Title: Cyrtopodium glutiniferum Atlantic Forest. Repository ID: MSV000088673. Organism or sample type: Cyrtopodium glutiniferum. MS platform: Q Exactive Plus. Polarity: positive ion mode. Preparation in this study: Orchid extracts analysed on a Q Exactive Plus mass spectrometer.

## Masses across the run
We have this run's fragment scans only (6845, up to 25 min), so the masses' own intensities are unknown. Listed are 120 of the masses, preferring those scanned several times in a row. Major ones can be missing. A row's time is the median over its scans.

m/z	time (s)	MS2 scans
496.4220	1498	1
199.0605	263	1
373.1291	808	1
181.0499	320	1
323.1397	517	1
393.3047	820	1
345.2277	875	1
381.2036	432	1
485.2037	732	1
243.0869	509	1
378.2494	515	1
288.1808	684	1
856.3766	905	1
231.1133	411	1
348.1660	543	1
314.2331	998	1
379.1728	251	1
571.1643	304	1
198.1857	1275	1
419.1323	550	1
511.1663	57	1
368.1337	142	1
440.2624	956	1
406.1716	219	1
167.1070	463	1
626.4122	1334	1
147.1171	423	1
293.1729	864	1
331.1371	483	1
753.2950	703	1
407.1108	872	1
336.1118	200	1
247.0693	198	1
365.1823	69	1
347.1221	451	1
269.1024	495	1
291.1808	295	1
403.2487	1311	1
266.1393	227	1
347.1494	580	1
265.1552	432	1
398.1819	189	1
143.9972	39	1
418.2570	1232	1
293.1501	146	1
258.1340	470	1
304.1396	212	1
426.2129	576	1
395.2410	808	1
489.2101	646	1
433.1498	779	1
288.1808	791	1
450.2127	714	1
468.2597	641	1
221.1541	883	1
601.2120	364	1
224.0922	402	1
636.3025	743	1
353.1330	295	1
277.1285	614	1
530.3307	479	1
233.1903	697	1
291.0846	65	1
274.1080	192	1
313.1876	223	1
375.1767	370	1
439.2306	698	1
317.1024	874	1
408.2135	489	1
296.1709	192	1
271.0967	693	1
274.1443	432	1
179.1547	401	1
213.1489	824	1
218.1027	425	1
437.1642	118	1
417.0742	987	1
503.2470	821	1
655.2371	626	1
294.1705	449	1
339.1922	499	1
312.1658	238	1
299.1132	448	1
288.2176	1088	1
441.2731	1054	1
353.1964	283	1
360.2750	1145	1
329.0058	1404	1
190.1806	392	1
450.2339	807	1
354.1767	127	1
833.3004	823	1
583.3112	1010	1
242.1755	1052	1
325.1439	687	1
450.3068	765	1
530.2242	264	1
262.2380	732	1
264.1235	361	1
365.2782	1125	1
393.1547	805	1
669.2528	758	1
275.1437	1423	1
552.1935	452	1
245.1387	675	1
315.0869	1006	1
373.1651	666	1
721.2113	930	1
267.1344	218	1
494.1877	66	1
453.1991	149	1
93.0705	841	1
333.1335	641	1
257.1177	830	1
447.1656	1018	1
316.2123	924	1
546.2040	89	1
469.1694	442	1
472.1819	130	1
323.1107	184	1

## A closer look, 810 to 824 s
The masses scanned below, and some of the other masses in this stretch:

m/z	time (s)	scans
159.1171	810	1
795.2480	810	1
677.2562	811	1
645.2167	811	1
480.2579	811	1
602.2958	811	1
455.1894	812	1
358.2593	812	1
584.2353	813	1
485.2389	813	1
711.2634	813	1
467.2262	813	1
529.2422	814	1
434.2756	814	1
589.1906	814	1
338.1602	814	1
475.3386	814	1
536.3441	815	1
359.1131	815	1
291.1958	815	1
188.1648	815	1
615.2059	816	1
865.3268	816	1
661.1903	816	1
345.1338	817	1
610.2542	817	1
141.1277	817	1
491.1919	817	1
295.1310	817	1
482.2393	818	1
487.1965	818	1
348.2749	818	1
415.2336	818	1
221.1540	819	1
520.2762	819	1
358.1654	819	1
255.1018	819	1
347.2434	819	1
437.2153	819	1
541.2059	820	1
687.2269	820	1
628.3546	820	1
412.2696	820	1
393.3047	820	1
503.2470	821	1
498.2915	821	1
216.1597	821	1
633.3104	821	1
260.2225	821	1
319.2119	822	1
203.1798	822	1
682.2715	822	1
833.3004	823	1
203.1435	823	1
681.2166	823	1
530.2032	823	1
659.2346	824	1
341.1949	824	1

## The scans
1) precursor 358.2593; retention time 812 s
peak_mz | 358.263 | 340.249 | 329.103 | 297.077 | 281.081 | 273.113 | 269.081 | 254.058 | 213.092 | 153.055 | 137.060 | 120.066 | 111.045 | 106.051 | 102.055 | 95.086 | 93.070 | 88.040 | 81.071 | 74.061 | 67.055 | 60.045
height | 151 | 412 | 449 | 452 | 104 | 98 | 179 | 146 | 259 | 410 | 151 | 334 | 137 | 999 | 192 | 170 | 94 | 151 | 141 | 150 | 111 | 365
Likely formula C19H35NO5 ([M+H]+, ion C19H36NO5+). Estimated probability 0.98.
Annotated peaks:
  358.263 precursor
  340.249 C19H34NO4+
  153.055 C8H9O3+
  137.060 C8H9O2+
  120.066 C4H10NO3+
  111.045 C6H7O2+
  106.051 C3H8NO3+
  102.055 C4H8NO2+
  95.086 C7H11+
  93.070 C7H9+
  88.040 C3H6NO2+
  81.071 C6H9+
  74.061 C3H8NO+
  67.055 C5H7+
  60.045 C2H6NO+

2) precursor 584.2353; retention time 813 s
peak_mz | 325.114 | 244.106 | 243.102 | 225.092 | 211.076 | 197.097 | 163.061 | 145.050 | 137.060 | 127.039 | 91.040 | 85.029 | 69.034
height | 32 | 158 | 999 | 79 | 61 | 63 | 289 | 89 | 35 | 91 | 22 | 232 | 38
Likely formula C27H34O13 ([M+NH4]+, ion C27H38NO13+). Estimated probability 1.00.
Annotated peaks:
  243.102 C15H15O3+
  225.092 C15H13O2+
  211.076 C14H11O2+
  197.097 C14H13O+
  163.061 C6H11O5+
  145.050 C6H9O4+
  127.039 C6H7O3+
  85.029 C4H5O2+

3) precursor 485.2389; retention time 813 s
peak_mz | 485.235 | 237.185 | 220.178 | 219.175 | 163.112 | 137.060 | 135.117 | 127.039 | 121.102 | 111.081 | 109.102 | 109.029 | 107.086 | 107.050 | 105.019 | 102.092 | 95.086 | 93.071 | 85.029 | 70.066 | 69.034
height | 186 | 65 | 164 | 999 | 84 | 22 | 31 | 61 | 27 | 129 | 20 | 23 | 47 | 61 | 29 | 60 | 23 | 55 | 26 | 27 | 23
The ion is C24H37O10+. Estimated probability 1.00. Class: Prenol lipids.
Annotated peaks:
  237.185 C15H25O2+
  219.175 C15H23O+
  163.112 C11H15O+
  127.039 C6H7O3+
  111.081 C7H11O+
  107.086 C8H11+
  107.050 C7H7O+
  93.071 C7H9+

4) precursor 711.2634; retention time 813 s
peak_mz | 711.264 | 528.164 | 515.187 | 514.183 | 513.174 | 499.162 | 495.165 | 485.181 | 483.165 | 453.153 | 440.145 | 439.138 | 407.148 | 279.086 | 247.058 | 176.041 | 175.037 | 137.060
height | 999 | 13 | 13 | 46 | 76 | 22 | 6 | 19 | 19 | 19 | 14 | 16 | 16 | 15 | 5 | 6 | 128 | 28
Likely formula C35H44O14 ([M+Na]+, ion C35H44NaO14+). Estimated probability 0.98.
Annotated peaks:
  711.264 precursor
  514.183 C25H31NaO10+•
  495.165 C25H28NaO9+
  485.181 C24H30NaO9+
  483.165 C24H28NaO9+
  453.153 C23H26NaO8+
  439.138 C22H24NaO8+
  407.148 C22H24NaO6+
  279.086 C12H16NaO6+
  247.058 C11H12NaO5+
  175.037 C8H8NaO3+
  137.060 C8H9O2+

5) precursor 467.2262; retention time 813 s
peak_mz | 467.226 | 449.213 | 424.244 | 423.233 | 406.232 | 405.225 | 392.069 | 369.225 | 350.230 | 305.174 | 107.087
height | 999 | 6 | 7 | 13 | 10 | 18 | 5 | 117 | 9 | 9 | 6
Likely formula C22H36O9 ([M+Na]+, ion C22H36NaO9+).

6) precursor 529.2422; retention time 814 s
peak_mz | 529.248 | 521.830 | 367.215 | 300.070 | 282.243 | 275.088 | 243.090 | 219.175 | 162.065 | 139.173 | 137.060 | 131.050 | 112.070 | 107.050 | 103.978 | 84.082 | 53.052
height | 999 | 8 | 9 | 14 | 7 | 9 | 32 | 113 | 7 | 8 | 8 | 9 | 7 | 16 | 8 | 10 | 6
By mass alone: 107.050 C7H7O+, 84.082 C5H10N+.

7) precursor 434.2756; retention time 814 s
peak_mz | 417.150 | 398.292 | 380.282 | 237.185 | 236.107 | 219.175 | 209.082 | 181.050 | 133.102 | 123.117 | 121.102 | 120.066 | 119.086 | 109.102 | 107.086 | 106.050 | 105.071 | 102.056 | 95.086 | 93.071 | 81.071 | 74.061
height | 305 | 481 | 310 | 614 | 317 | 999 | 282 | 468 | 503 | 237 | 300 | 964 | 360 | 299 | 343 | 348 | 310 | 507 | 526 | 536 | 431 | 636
Ion formula probably C21H40NO8+. This spectrum alone may not be enough to confirm it. Estimated probability 0.71.
Annotated peaks:
  237.185 C15H25O2+
  236.107 C16H14NO+
  219.175 C15H23O+
  209.082 C11H13O4+
  181.050 C9H9O4+
  133.102 C10H13+
  123.117 C9H15+
  121.102 C9H13+
  119.086 C9H11+
  109.102 C8H13+
  107.086 C8H11+
  105.071 C8H9+
  95.086 C7H11+
  93.071 C7H9+
  81.071 C6H9+

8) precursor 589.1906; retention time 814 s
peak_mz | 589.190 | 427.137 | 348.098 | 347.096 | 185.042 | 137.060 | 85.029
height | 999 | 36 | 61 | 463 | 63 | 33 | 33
Elutes with scan 2, and the two masses fit one molecule, C27H34O13, as [M+NH4]+ there and [M+Na]+ here. The ion is then C27H34NaO13+.
Annotated peaks:
  589.190 precursor
  347.096 C12H20NaO10+
  185.042 C6H10NaO5+
  137.060 C8H9O2+
  85.029 C4H5O2+

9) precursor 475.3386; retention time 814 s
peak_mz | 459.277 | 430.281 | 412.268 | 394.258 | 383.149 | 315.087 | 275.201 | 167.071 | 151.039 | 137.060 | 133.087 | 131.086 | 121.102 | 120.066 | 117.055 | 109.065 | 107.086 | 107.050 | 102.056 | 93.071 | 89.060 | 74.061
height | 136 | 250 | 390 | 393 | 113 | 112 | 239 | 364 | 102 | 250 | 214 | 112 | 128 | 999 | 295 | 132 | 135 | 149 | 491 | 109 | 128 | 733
Likely formula C24H43NO7 ([M+NH4]+, ion C24H47N2O7+). Estimated probability 0.92.
Annotated peaks:
  430.281 C22H40NO7+
  167.071 C9H11O3+
  151.039 C8H7O3+
  137.060 C8H9O2+
  131.086 C10H11+
  121.102 C9H13+
  120.066 C4H10NO3+
  117.055 C5H9O3+
  109.065 C7H9O+
  107.086 C8H11+
  107.050 C7H7O+
  102.056 C4H8NO2+
  93.071 C7H9+
  74.061 C3H8NO+

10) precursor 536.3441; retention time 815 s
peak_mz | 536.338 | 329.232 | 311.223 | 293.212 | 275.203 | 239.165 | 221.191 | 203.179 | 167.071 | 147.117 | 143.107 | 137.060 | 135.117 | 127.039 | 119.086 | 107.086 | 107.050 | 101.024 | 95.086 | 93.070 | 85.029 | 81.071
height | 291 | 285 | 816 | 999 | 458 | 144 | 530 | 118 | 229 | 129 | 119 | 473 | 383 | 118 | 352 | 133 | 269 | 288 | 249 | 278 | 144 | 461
Candidate ion formulas, none certain: C26H50NO10+ 0.71. Under C26H50NO10+: fragments: 311.223 C18H31O4+, 293.212 C18H29O3+, 275.203 C18H27O2+, 239.165 C14H23O3+, 221.191 C15H25O+, 167.071 C9H11O3+, 147.117 C11H15+, 143.107 C8H15O2+, 137.060 C8H9O2+, 135.117 C10H15+, 127.039 C6H7O3+, 119.086 C9H11+, 107.086 C8H11+, 107.050 C7H7O+, 101.024 C4H5O3+, 95.086 C7H11+, 93.070 C7H9+, 85.029 C4H5O2+, 81.071 C6H9+.

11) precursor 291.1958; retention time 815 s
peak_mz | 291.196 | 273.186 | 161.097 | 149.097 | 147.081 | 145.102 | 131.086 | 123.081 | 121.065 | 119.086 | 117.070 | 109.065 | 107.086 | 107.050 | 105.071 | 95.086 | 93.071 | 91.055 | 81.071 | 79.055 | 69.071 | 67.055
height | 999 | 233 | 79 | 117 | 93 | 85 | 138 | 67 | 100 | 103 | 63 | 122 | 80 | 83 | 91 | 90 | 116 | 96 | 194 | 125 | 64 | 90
Mass differences fit H2O to 273.186. By mass alone: 149.097 C10H13O+, 145.102 C11H13+, 131.086 C10H11+, 123.081 C8H11O+, 121.065 C8H9O+, 119.086 C9H11+, 117.070 C9H9+, 109.065 C7H9O+, 107.086 C8H11+, 107.050 C7H7O+, 105.071 C8H9+, 95.086 C7H11+, 93.071 C7H9+, 91.055 C7H7+, 81.071 C6H9+, 79.055 C6H7+, 69.071 C5H9+. Often a marker: 91.055 (benzyl or tropylium); isomers are possible.

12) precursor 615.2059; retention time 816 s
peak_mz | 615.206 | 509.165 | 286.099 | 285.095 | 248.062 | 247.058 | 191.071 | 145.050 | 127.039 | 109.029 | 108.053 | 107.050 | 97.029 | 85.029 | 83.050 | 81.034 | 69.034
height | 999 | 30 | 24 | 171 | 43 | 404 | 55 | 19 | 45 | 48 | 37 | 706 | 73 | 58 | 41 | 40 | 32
Likely formula C29H36O13 ([M+Na]+, ion C29H36NaO13+). Estimated probability 0.96.
Annotated peaks:
  615.206 precursor
  509.165 C22H30NaO12+
  285.095 C11H18NaO7+
  247.058 C11H12NaO5+
  191.071 C11H11O3+
  127.039 C6H7O3+
  109.029 C6H5O2+
  107.050 C7H7O+
  97.029 C5H5O2+
  85.029 C4H5O2+
  83.050 C5H7O+
  81.034 C5H5O+
  69.034 C4H5O+

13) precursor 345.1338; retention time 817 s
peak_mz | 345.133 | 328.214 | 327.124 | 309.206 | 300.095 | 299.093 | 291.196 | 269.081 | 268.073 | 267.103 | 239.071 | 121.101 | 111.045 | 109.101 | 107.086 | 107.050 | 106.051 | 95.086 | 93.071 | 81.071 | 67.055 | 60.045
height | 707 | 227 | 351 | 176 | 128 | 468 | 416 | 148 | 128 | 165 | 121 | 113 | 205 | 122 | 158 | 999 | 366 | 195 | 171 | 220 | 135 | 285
The ion is C19H21O6+. Estimated probability 0.97.
Annotated peaks:
  345.133 precursor
  327.124 C19H19O5+
  299.093 C17H15O5+
  267.103 C17H15O3+
  239.071 C15H11O3+
  121.101 C9H13+
  111.045 C6H7O2+
  109.101 C8H13+
  107.086 C8H11+
  107.050 C7H7O+
  95.086 C7H11+
  93.071 C7H9+
  81.071 C6H9+
  67.055 C5H7+

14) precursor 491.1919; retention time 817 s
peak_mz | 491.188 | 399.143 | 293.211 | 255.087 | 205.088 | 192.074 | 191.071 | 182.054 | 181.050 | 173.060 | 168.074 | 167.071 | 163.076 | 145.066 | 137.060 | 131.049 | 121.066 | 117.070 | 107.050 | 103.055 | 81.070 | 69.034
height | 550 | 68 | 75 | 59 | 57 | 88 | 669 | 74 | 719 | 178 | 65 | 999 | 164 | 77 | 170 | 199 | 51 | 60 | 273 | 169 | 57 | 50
By mass alone: 131.049 C9H7O+, 121.066 C8H9O+, 117.070 C9H9+, 107.050 C7H7O+, 103.055 C8H7+, 81.070 C6H9+, 69.034 C4H5O+.

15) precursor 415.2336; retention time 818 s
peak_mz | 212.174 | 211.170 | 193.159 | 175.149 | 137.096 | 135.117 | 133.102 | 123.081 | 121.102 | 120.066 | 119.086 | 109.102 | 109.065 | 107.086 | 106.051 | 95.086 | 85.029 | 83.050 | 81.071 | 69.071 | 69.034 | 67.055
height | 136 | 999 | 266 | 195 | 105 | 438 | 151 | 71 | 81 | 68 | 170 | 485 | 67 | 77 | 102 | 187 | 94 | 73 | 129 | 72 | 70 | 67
Likely formula C21H34O8 ([M+H]+, ion C21H35O8+). Estimated probability 0.99. Class: Fatty Acyls.
Annotated peaks:
  211.170 C13H23O2+
  193.159 C13H21O+
  175.149 C13H19+
  137.096 C9H13O+
  135.117 C10H15+
  133.102 C10H13+
  123.081 C8H11O+
  121.102 C9H13+
  119.086 C9H11+
  109.102 C8H13+
  109.065 C7H9O+
  107.086 C8H11+
  95.086 C7H11+
  85.029 C4H5O2+
  83.050 C5H7O+
  81.071 C6H9+
  69.071 C5H9+
  69.034 C4H5O+
  67.055 C5H7+

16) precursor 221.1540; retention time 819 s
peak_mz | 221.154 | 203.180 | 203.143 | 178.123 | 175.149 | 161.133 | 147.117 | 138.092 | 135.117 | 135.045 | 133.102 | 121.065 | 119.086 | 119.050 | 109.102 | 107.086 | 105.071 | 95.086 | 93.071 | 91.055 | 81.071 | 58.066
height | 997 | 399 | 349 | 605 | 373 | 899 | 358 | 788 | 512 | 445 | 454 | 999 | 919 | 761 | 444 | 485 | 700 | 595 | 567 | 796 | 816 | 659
The ion is C14H21O2+. Estimated probability 1.00.
Annotated peaks:
  221.154 precursor
  203.143 C14H19O+
  175.149 C13H19+
  161.133 C12H17+
  147.117 C11H15+
  135.117 C10H15+
  135.045 C8H7O2+
  133.102 C10H13+
  121.065 C8H9O+
  119.086 C9H11+
  119.050 C8H7O+
  109.102 C8H13+
  107.086 C8H11+
  105.071 C8H9+
  95.086 C7H11+
  93.071 C7H9+
  91.055 C7H7+
  81.071 C6H9+

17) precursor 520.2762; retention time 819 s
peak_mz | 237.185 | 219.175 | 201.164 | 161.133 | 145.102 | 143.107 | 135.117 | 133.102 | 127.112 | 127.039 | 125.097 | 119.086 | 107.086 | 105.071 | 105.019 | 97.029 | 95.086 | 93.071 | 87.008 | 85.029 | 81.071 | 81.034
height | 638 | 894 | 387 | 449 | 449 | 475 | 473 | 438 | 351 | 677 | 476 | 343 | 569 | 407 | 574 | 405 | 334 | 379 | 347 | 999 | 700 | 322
Likely formula C24H38O11 ([M+NH4]+, ion C24H42NO11+). Estimated probability 1.00.
Annotated peaks:
  237.185 C15H25O2+
  219.175 C15H23O+
  201.164 C15H21+
  161.133 C12H17+
  145.102 C11H13+
  143.107 C8H15O2+
  135.117 C10H15+
  133.102 C10H13+
  127.112 C8H15O+
  127.039 C6H7O3+
  125.097 C8H13O+
  119.086 C9H11+
  107.086 C8H11+
  105.071 C8H9+
  105.019 C3H5O4+
  97.029 C5H5O2+
  95.086 C7H11+
  93.071 C7H9+
  87.008 C3H3O3+
  85.029 C4H5O2+
  81.071 C6H9+
  81.034 C5H5O+

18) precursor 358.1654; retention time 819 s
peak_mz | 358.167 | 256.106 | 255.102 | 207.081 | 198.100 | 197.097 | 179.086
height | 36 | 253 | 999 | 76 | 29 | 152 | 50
Ion formula probably C20H24NO5+. Estimated probability 0.80.
Annotated peaks:
  358.167 precursor
  255.102 C16H15O3+
  197.097 C14H13O+
  179.086 C14H11+

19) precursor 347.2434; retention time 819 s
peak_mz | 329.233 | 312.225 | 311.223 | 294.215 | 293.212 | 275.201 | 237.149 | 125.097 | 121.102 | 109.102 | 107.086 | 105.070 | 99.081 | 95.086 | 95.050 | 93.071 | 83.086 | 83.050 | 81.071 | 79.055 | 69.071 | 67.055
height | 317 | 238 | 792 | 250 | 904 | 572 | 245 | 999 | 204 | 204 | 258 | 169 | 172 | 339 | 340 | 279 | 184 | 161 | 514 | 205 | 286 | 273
Likely formula C18H34O6 ([M+H]+, ion C18H35O6+). Estimated probability 0.94.
Annotated peaks:
  329.233 C18H33O5+
  311.223 C18H31O4+
  293.212 C18H29O3+
  275.201 C18H27O2+
  125.097 C8H13O+
  121.102 C9H13+
  109.102 C8H13+
  107.086 C8H11+
  105.070 C8H9+
  99.081 C6H11O+
  95.086 C7H11+
  95.050 C6H7O+
  93.071 C7H9+
  83.086 C6H11+
  83.050 C5H7O+
  81.071 C6H9+
  79.055 C6H7+
  69.071 C5H9+
  67.055 C5H7+

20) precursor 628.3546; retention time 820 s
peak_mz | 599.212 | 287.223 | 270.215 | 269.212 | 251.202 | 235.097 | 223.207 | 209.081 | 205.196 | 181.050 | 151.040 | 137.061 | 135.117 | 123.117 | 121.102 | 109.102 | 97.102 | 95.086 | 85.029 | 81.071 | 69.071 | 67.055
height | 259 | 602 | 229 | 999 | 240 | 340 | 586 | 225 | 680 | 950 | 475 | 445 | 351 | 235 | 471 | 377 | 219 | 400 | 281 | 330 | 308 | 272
Likely formula C28H50O14 ([M+NH4]+, ion C28H54NO14+). Estimated probability 0.95.
Candidates for C28H50O14 [M+NH4]+, with the chance of each:
  O=C(CCCCCCCCCCCCCCC(=O)OC1OC(CO)C(O)C(O)C1O)OC1OC(CO)C(O)C(O)C1O (in silico), p=9%
  O=C(O)CCCCCCCCCCCCCCC(=O)OC1OC(CO)C(O)C(O)C1OC1OC(CO)C(O)C(O)C1O (in silico), p=3%
  none of these, p=88%
Annotated peaks:
  287.223 C16H31O4+
  269.212 C16H29O3+
  251.202 C16H27O2+
  235.097 C13H15O4+
  223.207 C15H27O+
  209.081 C11H13O4+
  205.196 C15H25+
  181.050 C9H9O4+
  151.040 C8H7O3+
  137.061 C8H9O2+
  135.117 C10H15+
  123.117 C9H15+
  121.102 C9H13+
  109.102 C8H13+
  97.102 C7H13+
  95.086 C7H11+
  85.029 C4H5O2+
  81.071 C6H9+
  69.071 C5H9+
  67.055 C5H7+

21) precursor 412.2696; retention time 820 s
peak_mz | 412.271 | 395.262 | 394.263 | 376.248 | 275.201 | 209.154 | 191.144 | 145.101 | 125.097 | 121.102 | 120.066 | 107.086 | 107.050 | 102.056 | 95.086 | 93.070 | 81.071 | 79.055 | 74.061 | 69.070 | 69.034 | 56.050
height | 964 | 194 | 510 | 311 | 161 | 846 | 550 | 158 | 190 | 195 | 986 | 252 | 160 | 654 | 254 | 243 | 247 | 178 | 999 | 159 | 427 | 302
Likely formula C22H37NO6 ([M+H]+, ion C22H38NO6+). Estimated probability 0.84. Class: Carboxylic acids and derivatives.
Annotated peaks:
  412.271 precursor
  209.154 C13H21O2+
  191.144 C13H19O+
  145.101 C11H13+
  125.097 C8H13O+
  121.102 C9H13+
  120.066 C4H10NO3+
  107.086 C8H11+
  107.050 C7H7O+
  102.056 C4H8NO2+
  95.086 C7H11+
  93.070 C7H9+
  81.071 C6H9+
  79.055 C6H7+
  74.061 C3H8NO+
  69.070 C5H9+
  69.034 C4H5O+
  56.050 C3H6N+

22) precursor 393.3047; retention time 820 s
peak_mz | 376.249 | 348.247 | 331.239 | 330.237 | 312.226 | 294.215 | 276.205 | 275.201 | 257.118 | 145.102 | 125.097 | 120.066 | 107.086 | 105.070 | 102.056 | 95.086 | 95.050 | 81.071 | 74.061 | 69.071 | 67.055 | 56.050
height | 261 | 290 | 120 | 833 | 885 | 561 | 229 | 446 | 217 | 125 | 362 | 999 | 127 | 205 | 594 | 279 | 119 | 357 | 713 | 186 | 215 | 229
Mass differences fit C2H7N to 348.247. By mass alone: 145.102 C11H13+, 125.097 C8H13O+, 120.066 C4H10NO3+, 107.086 C8H11+, 105.070 C8H9+, 102.056 C4H8NO2+, 95.086 C7H11+, 95.050 C6H7O+, 81.071 C6H9+, 74.061 C3H8NO+, 69.071 C5H9+, 67.055 C5H7+, 56.050 C3H6N+.

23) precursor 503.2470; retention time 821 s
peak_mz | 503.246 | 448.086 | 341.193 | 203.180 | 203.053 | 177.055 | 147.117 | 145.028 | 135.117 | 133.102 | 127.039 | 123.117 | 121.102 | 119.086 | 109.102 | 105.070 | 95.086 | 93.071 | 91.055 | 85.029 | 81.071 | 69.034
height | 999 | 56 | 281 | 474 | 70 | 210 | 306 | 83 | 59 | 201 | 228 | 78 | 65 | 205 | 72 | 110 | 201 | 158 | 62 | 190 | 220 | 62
By mass alone: 133.102 C10H13+, 127.039 C6H7O3+, 123.117 C9H15+, 121.102 C9H13+, 119.086 C9H11+, 109.102 C8H13+, 105.070 C8H9+, 95.086 C7H11+, 93.071 C7H9+, 91.055 C7H7+, 85.029 C4H5O2+, 81.071 C6H9+, 69.034 C4H5O+.

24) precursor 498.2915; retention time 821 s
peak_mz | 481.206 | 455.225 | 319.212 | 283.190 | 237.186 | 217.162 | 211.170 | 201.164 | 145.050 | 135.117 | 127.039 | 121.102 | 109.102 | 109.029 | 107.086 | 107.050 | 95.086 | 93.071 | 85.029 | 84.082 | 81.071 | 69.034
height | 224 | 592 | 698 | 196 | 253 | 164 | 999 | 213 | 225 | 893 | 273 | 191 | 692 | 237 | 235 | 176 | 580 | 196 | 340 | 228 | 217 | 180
By mass alone: 135.117 C10H15+, 127.039 C6H7O3+, 121.102 C9H13+, 109.102 C8H13+, 109.029 C6H5O2+, 107.086 C8H11+, 107.050 C7H7O+, 95.086 C7H11+, 93.071 C7H9+, 85.029 C4H5O2+, 84.082 C5H10N+, 81.071 C6H9+, 69.034 C4H5O+. Often a marker: 84.082 (lysine or pipecolate immonium); isomers are possible.

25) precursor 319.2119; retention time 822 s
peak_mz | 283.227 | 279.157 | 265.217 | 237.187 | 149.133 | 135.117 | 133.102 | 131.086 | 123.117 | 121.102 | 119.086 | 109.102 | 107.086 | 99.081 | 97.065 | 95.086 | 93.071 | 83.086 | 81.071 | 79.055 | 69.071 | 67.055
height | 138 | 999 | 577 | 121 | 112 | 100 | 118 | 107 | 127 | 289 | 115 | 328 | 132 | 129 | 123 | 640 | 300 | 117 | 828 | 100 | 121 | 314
By mass alone: 119.086 C9H11+, 109.102 C8H13+, 107.086 C8H11+, 99.081 C6H11O+, 97.065 C6H9O+, 95.086 C7H11+, 93.071 C7H9+, 83.086 C6H11+, 81.071 C6H9+, 79.055 C6H7+, 69.071 C5H9+, 67.055 C5H7+.

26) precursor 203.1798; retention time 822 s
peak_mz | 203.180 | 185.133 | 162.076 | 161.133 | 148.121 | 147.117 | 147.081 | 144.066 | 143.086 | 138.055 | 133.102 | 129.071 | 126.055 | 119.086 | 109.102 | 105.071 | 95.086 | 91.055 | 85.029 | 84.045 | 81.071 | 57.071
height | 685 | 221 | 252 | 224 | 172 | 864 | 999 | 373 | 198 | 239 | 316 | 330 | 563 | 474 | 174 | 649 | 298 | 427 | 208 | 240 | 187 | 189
The ion is C15H23+. Estimated probability 1.00.
Candidates, with the chance of each:
  b-Caryophyllene oxide, C=C1CCC2OC2(C)CCC2C1CC2(C)C as [M+H-H2O]+, p=11%
  C=C1C2CC=C(C)C2CC2C1CC2(C)C as [M+H]+, p=6%
  none of these, p=83%
Annotated peaks:
  203.180 precursor
  161.133 C12H17+
  147.117 C11H15+
  133.102 C10H13+
  119.086 C9H11+
  109.102 C8H13+
  105.071 C8H9+
  95.086 C7H11+
  91.055 C7H7+
  81.071 C6H9+
  57.071 C4H9+

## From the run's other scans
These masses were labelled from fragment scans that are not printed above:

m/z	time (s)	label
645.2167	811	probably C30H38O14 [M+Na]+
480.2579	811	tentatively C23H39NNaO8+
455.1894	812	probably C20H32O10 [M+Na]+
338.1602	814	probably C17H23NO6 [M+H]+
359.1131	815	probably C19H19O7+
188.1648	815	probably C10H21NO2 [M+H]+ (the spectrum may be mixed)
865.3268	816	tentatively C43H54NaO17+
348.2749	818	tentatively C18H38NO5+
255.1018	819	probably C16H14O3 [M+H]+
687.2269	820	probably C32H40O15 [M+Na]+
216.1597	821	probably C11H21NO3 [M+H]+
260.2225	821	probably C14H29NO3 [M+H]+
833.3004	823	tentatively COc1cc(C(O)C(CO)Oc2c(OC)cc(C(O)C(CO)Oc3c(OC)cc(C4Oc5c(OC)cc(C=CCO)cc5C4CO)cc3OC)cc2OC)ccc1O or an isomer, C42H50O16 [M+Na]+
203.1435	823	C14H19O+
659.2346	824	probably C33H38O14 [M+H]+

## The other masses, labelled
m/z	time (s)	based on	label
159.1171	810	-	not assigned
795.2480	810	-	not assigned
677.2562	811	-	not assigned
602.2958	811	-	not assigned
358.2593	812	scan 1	probably C19H35NO5 [M+H]+
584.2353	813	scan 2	probably C27H34O13 [M+NH4]+
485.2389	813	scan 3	C24H37O10+
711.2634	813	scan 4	probably C35H44O14 [M+Na]+
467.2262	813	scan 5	probably C22H36O9 [M+Na]+
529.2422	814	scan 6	not assigned
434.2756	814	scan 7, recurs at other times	tentatively C21H40NO8+ (perhaps background, or a peak's tail)
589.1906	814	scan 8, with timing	probably [M+Na]+ of the molecule that gives 584.2353 (C27H34O13)
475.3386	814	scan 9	probably C24H43NO7 [M+NH4]+
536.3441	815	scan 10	not assigned
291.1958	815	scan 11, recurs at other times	not assigned (perhaps background, or a peak's tail)
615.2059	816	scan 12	probably C29H36O13 [M+Na]+
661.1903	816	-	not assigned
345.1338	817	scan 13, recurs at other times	C19H21O6+ (perhaps background, or a peak's tail)
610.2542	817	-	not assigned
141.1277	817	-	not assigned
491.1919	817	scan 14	not assigned
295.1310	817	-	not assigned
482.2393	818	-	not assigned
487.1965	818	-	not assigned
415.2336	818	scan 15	probably C21H34O8 [M+H]+
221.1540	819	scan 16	C14H21O2+
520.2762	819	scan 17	probably C24H38O11 [M+NH4]+
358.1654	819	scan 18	tentatively C20H24NO5+
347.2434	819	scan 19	probably C18H34O6 [M+H]+
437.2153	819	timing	probably [M+Na]+ of the molecule that gives 415.2336 (C21H34O8)
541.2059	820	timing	probably [M+K]+ of the molecule that gives 520.2762 (C24H38O11)
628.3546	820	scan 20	probably C28H50O14 [M+NH4]+
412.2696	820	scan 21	probably C22H37NO6 [M+H]+
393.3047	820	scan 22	not assigned
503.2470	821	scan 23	not assigned
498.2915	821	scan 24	not assigned
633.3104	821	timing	probably [M+Na]+ of the molecule that gives 628.3546 (C28H50O14)
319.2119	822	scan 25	not assigned
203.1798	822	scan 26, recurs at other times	C15H23+ (perhaps background, or a peak's tail)
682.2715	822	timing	probably [M+NH4]+ of the molecule that gives 687.2269 (C32H40O15)
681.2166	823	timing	probably [M+Na]+ of the molecule that gives 659.2346 (C33H38O14)
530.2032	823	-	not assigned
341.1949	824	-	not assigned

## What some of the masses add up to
- At 813 s, 2 masses probably come from one molecule, C27H34O13: 584.2353 [M+NH4]+ and 589.1906 [M+Na]+.
- At 818 s, 2 masses probably come from one molecule, C21H34O8: 415.2336 [M+H]+ and 437.2153 [M+Na]+.
- At 819 s, 2 masses probably come from one molecule, C24H38O11: 520.2762 [M+NH4]+ and 541.2059 [M+K]+.
- At 820 s, 2 masses probably come from one molecule, C32H40O15: 687.2269 [M+Na]+ and 682.2715 [M+NH4]+.
- At 820 s, 2 masses probably come from one molecule, C28H50O14: 628.3546 [M+NH4]+ and 633.3104 [M+Na]+.
- At 824 s, 2 masses probably come from one molecule, C33H38O14: 659.2346 [M+H]+ and 681.2166 [M+Na]+.